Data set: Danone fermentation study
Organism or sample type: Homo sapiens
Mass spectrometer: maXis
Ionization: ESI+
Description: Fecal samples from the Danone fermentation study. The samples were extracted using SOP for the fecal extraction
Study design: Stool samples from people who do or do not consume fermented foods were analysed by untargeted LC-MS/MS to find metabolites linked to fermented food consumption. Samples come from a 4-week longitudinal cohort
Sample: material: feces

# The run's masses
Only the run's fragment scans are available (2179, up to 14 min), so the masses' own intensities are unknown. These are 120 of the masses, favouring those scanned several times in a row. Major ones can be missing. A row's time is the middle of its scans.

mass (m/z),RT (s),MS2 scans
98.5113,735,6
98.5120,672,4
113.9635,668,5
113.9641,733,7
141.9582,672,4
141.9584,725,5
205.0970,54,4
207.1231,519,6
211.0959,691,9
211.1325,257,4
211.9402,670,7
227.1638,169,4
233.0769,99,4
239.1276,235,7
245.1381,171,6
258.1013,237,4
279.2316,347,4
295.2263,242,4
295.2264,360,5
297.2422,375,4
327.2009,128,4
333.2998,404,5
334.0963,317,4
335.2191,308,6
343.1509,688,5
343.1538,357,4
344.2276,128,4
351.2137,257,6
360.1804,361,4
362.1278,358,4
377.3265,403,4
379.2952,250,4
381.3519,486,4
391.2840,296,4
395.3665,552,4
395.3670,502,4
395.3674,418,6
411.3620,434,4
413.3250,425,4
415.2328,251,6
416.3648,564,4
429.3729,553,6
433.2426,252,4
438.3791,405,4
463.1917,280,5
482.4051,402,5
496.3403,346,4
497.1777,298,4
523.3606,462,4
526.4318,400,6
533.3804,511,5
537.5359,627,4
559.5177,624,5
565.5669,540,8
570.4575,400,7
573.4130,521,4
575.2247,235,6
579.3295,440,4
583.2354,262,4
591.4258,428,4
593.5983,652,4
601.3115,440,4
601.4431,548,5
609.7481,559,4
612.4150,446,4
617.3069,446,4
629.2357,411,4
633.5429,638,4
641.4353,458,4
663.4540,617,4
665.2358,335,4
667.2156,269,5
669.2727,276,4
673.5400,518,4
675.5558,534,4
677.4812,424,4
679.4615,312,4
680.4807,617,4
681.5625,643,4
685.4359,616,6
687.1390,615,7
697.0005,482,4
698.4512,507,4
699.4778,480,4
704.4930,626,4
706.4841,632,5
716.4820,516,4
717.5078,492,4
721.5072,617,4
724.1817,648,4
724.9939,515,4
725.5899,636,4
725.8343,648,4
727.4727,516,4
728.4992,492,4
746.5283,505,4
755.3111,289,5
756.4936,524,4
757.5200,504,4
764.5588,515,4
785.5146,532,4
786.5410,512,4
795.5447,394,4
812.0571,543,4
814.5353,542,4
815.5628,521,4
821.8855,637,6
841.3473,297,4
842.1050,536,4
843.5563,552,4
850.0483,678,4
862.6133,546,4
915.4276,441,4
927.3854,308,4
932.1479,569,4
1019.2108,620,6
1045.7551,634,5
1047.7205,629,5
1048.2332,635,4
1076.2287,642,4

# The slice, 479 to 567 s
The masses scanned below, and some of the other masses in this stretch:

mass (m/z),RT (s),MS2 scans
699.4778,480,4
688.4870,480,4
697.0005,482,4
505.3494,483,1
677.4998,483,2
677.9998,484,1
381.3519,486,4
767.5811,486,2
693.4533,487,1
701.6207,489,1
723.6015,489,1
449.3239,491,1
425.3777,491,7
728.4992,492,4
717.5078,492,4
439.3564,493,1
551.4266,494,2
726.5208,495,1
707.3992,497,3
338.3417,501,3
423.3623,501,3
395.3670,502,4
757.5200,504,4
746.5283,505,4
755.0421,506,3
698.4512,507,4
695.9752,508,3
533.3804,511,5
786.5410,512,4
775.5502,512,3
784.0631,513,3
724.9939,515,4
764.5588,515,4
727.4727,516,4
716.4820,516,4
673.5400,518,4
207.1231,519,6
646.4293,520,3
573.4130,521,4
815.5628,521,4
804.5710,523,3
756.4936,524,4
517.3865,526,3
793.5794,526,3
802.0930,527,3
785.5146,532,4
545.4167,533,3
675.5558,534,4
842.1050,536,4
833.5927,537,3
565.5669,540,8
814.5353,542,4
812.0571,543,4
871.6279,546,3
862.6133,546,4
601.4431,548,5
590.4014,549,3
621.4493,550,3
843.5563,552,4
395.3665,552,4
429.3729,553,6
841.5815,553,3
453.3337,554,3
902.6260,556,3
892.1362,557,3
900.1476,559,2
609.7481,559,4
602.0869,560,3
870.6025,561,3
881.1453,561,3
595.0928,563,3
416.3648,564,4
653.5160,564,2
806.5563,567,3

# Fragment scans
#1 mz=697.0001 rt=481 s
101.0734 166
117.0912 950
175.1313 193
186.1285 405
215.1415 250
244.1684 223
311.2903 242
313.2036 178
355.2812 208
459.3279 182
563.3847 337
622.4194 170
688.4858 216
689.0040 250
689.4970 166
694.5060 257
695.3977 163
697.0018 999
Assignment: Fragments with one fitting formula: 117.0912 C6H13O2+.

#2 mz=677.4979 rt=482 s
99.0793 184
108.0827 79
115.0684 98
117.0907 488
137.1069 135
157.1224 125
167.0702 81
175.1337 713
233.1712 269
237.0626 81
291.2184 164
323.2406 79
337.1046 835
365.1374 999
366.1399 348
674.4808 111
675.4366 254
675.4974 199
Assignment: Ion formula probably C40H69O8+. A better scan would help confirm this.

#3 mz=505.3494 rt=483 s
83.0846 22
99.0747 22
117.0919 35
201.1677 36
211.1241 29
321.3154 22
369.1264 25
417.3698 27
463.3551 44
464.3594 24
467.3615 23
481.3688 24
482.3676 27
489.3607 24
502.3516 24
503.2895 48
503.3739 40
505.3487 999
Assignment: Ion formula probably C28H50NaO6+. A better scan would help confirm this.

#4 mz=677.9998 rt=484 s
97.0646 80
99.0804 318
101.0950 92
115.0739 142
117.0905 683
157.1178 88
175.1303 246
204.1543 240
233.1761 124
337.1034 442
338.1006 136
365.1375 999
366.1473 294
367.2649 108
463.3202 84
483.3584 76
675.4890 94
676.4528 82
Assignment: Fragments with one fitting formula: 117.0905 C6H13O2+, 99.0804 C6H11O+, 97.0646 C6H9O+.

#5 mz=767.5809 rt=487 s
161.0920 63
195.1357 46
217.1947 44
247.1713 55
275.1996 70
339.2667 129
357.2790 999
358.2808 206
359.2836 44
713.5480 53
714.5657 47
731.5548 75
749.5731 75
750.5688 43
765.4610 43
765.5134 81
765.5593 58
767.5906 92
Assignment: C48H79O7+; most likely C48H78O7 as [M+H]+. No structure assigned. Likely class: Steroids and steroid derivatives.
Structure candidates for C48H78O7 [M+H]+, most likely first: CC(CCC(=O)OC1CCC2(C)C(C1)CC(O)C1C2CCC2(C)C(C(C)CCC(=O)O)CCC12)C1CCC2C3C(O)CC4CC(O)CCC4(C)C3CCC12C, p=10%; CC(CCC(=O)OC1CCC2(C)C(CCC3C2CC(O)C2(C)C(C(C)CCC(=O)O)CCC32)C1)C1CCC2C3CCC4CC(O)CCC4(C)C3CC(O)C12C, p=4%; something else, p=86%
Peaks: m/z 713.5480 C48H73O4+ loss of 3 H2O; m/z 357.2790 C24H37O2+; m/z 339.2667 C24H35O+; m/z 275.1996 C18H27O2+; m/z 217.1947 C16H25+

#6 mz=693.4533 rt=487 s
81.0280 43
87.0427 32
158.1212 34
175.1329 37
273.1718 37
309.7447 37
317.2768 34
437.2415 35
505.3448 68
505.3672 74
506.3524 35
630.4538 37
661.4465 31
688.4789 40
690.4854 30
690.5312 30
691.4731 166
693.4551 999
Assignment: Ion formula C37H66NaO10+; adduct and structure open. A better scan would help confirm this.

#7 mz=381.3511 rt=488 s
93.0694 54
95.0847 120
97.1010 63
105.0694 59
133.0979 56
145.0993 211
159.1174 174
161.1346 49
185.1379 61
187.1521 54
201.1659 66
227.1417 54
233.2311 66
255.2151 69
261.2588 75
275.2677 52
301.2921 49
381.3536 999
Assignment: Fragments with one fitting formula: 105.0694 C8H9+, 97.1010 C7H13+, 95.0847 C7H11+, 93.0694 C7H9+.

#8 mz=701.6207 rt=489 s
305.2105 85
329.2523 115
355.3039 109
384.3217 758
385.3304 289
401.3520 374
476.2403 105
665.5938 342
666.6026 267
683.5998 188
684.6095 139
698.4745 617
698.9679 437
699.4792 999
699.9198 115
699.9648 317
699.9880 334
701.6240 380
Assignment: Ion formula probably C44H81N2O4+.

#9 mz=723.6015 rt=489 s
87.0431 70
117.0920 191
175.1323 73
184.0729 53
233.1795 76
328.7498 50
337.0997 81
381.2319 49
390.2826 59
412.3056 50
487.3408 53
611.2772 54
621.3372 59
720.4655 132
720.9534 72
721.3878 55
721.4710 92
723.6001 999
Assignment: Ion formula probably C44H80N2NaO4+. Another ion of the same compound would help confirm this.

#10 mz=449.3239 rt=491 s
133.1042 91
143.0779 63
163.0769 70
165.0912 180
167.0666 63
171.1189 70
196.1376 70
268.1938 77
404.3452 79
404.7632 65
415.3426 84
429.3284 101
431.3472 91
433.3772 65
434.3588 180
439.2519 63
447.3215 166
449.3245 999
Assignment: Ion formula probably C25H46NaO5+. Another ion of the same compound would help confirm this.

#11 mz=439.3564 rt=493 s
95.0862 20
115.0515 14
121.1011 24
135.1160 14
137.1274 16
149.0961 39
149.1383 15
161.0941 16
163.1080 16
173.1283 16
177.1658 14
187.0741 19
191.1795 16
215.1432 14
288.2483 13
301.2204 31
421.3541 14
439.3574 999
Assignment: Ion formula probably C30H47O2+.

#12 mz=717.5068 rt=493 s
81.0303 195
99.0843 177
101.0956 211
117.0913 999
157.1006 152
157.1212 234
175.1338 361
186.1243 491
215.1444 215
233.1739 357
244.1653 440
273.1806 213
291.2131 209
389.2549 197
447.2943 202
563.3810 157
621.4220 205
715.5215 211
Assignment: Fragments with one fitting formula: 157.1006 C12H13+, 117.0913 C6H13O2+, 101.0956 C6H13O+.

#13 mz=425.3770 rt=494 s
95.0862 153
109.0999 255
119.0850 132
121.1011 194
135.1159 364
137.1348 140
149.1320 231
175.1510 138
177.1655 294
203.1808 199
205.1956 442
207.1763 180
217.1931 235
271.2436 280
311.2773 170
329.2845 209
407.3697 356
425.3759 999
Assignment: Ion formula C30H49O+; adduct and structure open.

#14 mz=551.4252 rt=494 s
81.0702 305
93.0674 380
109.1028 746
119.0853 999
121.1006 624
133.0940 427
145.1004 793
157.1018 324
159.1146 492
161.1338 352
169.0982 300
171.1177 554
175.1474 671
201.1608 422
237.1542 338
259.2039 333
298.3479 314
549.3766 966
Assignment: Ion formula probably C40H55O+.

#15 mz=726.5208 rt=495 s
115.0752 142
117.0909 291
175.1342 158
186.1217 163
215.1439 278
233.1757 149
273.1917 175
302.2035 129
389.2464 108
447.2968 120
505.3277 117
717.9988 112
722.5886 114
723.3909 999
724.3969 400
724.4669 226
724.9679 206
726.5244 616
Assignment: Fragments with one fitting formula: 117.0909 C6H13O2+, 115.0752 C6H11O2+.

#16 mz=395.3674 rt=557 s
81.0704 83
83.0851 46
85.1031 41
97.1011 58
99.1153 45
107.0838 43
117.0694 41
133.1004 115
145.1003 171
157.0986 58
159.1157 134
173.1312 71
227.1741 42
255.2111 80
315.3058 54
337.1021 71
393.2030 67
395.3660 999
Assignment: Ion formula probably C29H47+.

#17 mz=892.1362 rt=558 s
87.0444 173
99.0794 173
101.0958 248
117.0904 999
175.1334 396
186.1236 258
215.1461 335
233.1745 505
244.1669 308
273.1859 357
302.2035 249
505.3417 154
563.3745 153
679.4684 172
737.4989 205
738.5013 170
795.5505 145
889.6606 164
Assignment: Fragments with one fitting formula: 117.0904 C6H13O2+, 101.0958 C6H13O+, 87.0444 C4H7O2+.

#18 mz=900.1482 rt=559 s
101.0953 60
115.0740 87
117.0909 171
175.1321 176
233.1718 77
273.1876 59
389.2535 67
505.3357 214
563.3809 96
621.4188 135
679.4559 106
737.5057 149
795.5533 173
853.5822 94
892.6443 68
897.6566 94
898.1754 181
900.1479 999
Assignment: Fragments with one fitting formula: 117.0909 C6H13O2+.

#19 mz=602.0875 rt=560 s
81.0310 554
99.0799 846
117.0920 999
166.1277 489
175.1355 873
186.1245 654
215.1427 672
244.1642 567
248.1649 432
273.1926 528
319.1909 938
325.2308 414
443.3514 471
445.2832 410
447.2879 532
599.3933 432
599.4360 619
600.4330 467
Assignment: Fragments with one fitting formula: 99.0799 C6H11O+.

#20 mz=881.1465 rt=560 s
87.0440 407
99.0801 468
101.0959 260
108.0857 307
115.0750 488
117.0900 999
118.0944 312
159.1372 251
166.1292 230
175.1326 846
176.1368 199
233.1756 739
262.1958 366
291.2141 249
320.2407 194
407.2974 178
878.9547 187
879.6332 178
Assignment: Fragments with one fitting formula: 159.1372 C9H19O2+, 115.0750 C6H11O2+, 101.0959 C6H13O+, 99.0801 C6H11O+, 87.0440 C4H7O2+.

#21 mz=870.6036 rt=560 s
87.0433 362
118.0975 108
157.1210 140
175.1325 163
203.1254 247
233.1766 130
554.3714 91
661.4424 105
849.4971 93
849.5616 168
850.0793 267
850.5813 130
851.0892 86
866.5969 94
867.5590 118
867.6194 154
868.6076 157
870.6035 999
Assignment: Fragments with one fitting formula: 118.0975 C4H12N3O+, 87.0433 C4H7O2+.

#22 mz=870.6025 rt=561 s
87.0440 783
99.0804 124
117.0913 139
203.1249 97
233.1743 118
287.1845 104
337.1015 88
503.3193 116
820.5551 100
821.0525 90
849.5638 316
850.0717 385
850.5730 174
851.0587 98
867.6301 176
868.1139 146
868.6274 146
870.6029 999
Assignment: Fragments with one fitting formula: 117.0913 C6H13O2+, 99.0804 C6H11O+, 87.0440 C4H7O2+.

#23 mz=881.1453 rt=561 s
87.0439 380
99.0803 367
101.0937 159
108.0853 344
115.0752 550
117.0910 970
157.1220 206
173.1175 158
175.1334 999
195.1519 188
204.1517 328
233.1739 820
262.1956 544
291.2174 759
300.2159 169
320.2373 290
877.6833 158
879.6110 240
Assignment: Fragments with one fitting formula: 157.1220 C9H17O2+, 117.0910 C6H13O2+, 115.0752 C6H11O2+, 99.0803 C6H11O+, 87.0439 C4H7O2+.

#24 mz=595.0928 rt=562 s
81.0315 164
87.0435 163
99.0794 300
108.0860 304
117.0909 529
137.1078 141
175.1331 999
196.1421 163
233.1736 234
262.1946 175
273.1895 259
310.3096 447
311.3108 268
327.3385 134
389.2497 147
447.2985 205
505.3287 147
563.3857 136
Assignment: Fragments with one fitting formula: 117.0909 C6H13O2+, 87.0435 C4H7O2+.

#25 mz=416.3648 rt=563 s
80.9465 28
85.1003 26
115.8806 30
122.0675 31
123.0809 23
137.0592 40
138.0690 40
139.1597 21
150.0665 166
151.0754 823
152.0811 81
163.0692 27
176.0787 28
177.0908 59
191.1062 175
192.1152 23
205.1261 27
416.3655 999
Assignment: Fragments with one fitting formula: 151.0754 C9H11O2+. Tentative formulas, best first: C24H51NO2P+ 0.13.

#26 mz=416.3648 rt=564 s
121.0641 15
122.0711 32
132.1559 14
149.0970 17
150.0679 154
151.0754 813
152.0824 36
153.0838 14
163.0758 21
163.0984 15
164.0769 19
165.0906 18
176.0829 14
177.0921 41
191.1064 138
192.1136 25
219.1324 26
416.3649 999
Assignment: Fragments with one fitting formula: 151.0754 C9H11O2+. Tentative formulas, best first: C24H51NO2P+ 0.10.

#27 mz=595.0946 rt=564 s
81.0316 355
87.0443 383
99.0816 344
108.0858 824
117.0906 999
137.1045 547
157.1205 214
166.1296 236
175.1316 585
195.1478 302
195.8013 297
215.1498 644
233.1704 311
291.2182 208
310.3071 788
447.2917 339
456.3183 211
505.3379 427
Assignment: Fragments with one fitting formula: 117.0906 C6H13O2+, 87.0443 C4H7O2+.

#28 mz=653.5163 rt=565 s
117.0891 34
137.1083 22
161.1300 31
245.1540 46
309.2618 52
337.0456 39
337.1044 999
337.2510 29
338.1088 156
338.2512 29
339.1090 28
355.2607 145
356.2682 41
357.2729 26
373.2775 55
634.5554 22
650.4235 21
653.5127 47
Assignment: Ion formula C42H69O5+; adduct and structure open. A better scan would help confirm this.

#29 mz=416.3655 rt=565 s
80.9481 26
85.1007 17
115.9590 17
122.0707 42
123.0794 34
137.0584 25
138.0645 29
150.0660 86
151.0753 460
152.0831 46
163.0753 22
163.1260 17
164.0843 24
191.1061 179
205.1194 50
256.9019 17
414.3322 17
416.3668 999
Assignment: Fragments with one fitting formula: 151.0753 C9H11O2+, 122.0707 C6H8N3+.

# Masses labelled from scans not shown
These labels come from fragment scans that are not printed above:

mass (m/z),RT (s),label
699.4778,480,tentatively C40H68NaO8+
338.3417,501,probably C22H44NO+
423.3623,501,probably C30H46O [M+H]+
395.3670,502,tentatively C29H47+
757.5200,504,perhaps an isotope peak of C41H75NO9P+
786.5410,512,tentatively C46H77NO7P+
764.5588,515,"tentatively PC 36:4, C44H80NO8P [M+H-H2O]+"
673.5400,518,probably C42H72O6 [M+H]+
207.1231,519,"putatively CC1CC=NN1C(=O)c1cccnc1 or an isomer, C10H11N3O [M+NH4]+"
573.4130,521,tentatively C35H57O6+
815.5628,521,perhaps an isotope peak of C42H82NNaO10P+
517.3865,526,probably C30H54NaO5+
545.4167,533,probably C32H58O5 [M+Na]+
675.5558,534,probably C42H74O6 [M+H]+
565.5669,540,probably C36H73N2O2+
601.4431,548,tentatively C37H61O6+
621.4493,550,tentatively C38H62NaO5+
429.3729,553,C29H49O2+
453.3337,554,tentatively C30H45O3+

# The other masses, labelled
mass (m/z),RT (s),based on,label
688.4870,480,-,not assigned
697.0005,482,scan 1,not assigned
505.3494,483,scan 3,tentatively C28H50NaO6+
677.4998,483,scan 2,tentatively C40H69O8+
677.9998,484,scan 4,not assigned
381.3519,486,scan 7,not assigned
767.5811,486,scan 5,probably C48H78O7 [M+H]+
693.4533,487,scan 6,probably C37H66NaO10+
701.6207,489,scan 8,tentatively C44H81N2O4+
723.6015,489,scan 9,tentatively C44H80N2NaO4+
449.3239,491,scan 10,tentatively C25H46NaO5+
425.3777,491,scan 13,probably C30H49O+
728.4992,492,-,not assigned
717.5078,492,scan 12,not assigned
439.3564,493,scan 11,tentatively C30H47O2+
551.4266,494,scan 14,tentatively C40H55O+
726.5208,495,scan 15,not assigned
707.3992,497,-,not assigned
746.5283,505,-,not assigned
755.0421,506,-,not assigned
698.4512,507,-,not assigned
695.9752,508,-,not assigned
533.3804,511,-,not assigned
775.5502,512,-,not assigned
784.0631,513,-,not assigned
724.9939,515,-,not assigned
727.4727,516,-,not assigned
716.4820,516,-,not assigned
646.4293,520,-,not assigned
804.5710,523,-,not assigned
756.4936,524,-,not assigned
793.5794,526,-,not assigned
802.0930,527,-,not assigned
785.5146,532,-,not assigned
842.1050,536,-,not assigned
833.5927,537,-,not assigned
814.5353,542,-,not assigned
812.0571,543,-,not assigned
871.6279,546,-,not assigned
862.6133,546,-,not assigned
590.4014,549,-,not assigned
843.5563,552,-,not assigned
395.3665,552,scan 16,tentatively C29H47+
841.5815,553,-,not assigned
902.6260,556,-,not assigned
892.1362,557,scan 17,not assigned
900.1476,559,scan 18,not assigned
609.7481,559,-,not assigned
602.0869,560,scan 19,not assigned
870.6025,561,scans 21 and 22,not assigned
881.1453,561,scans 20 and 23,not assigned
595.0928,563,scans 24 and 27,not assigned
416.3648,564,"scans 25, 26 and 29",not assigned
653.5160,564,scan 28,probably C42H69O5+
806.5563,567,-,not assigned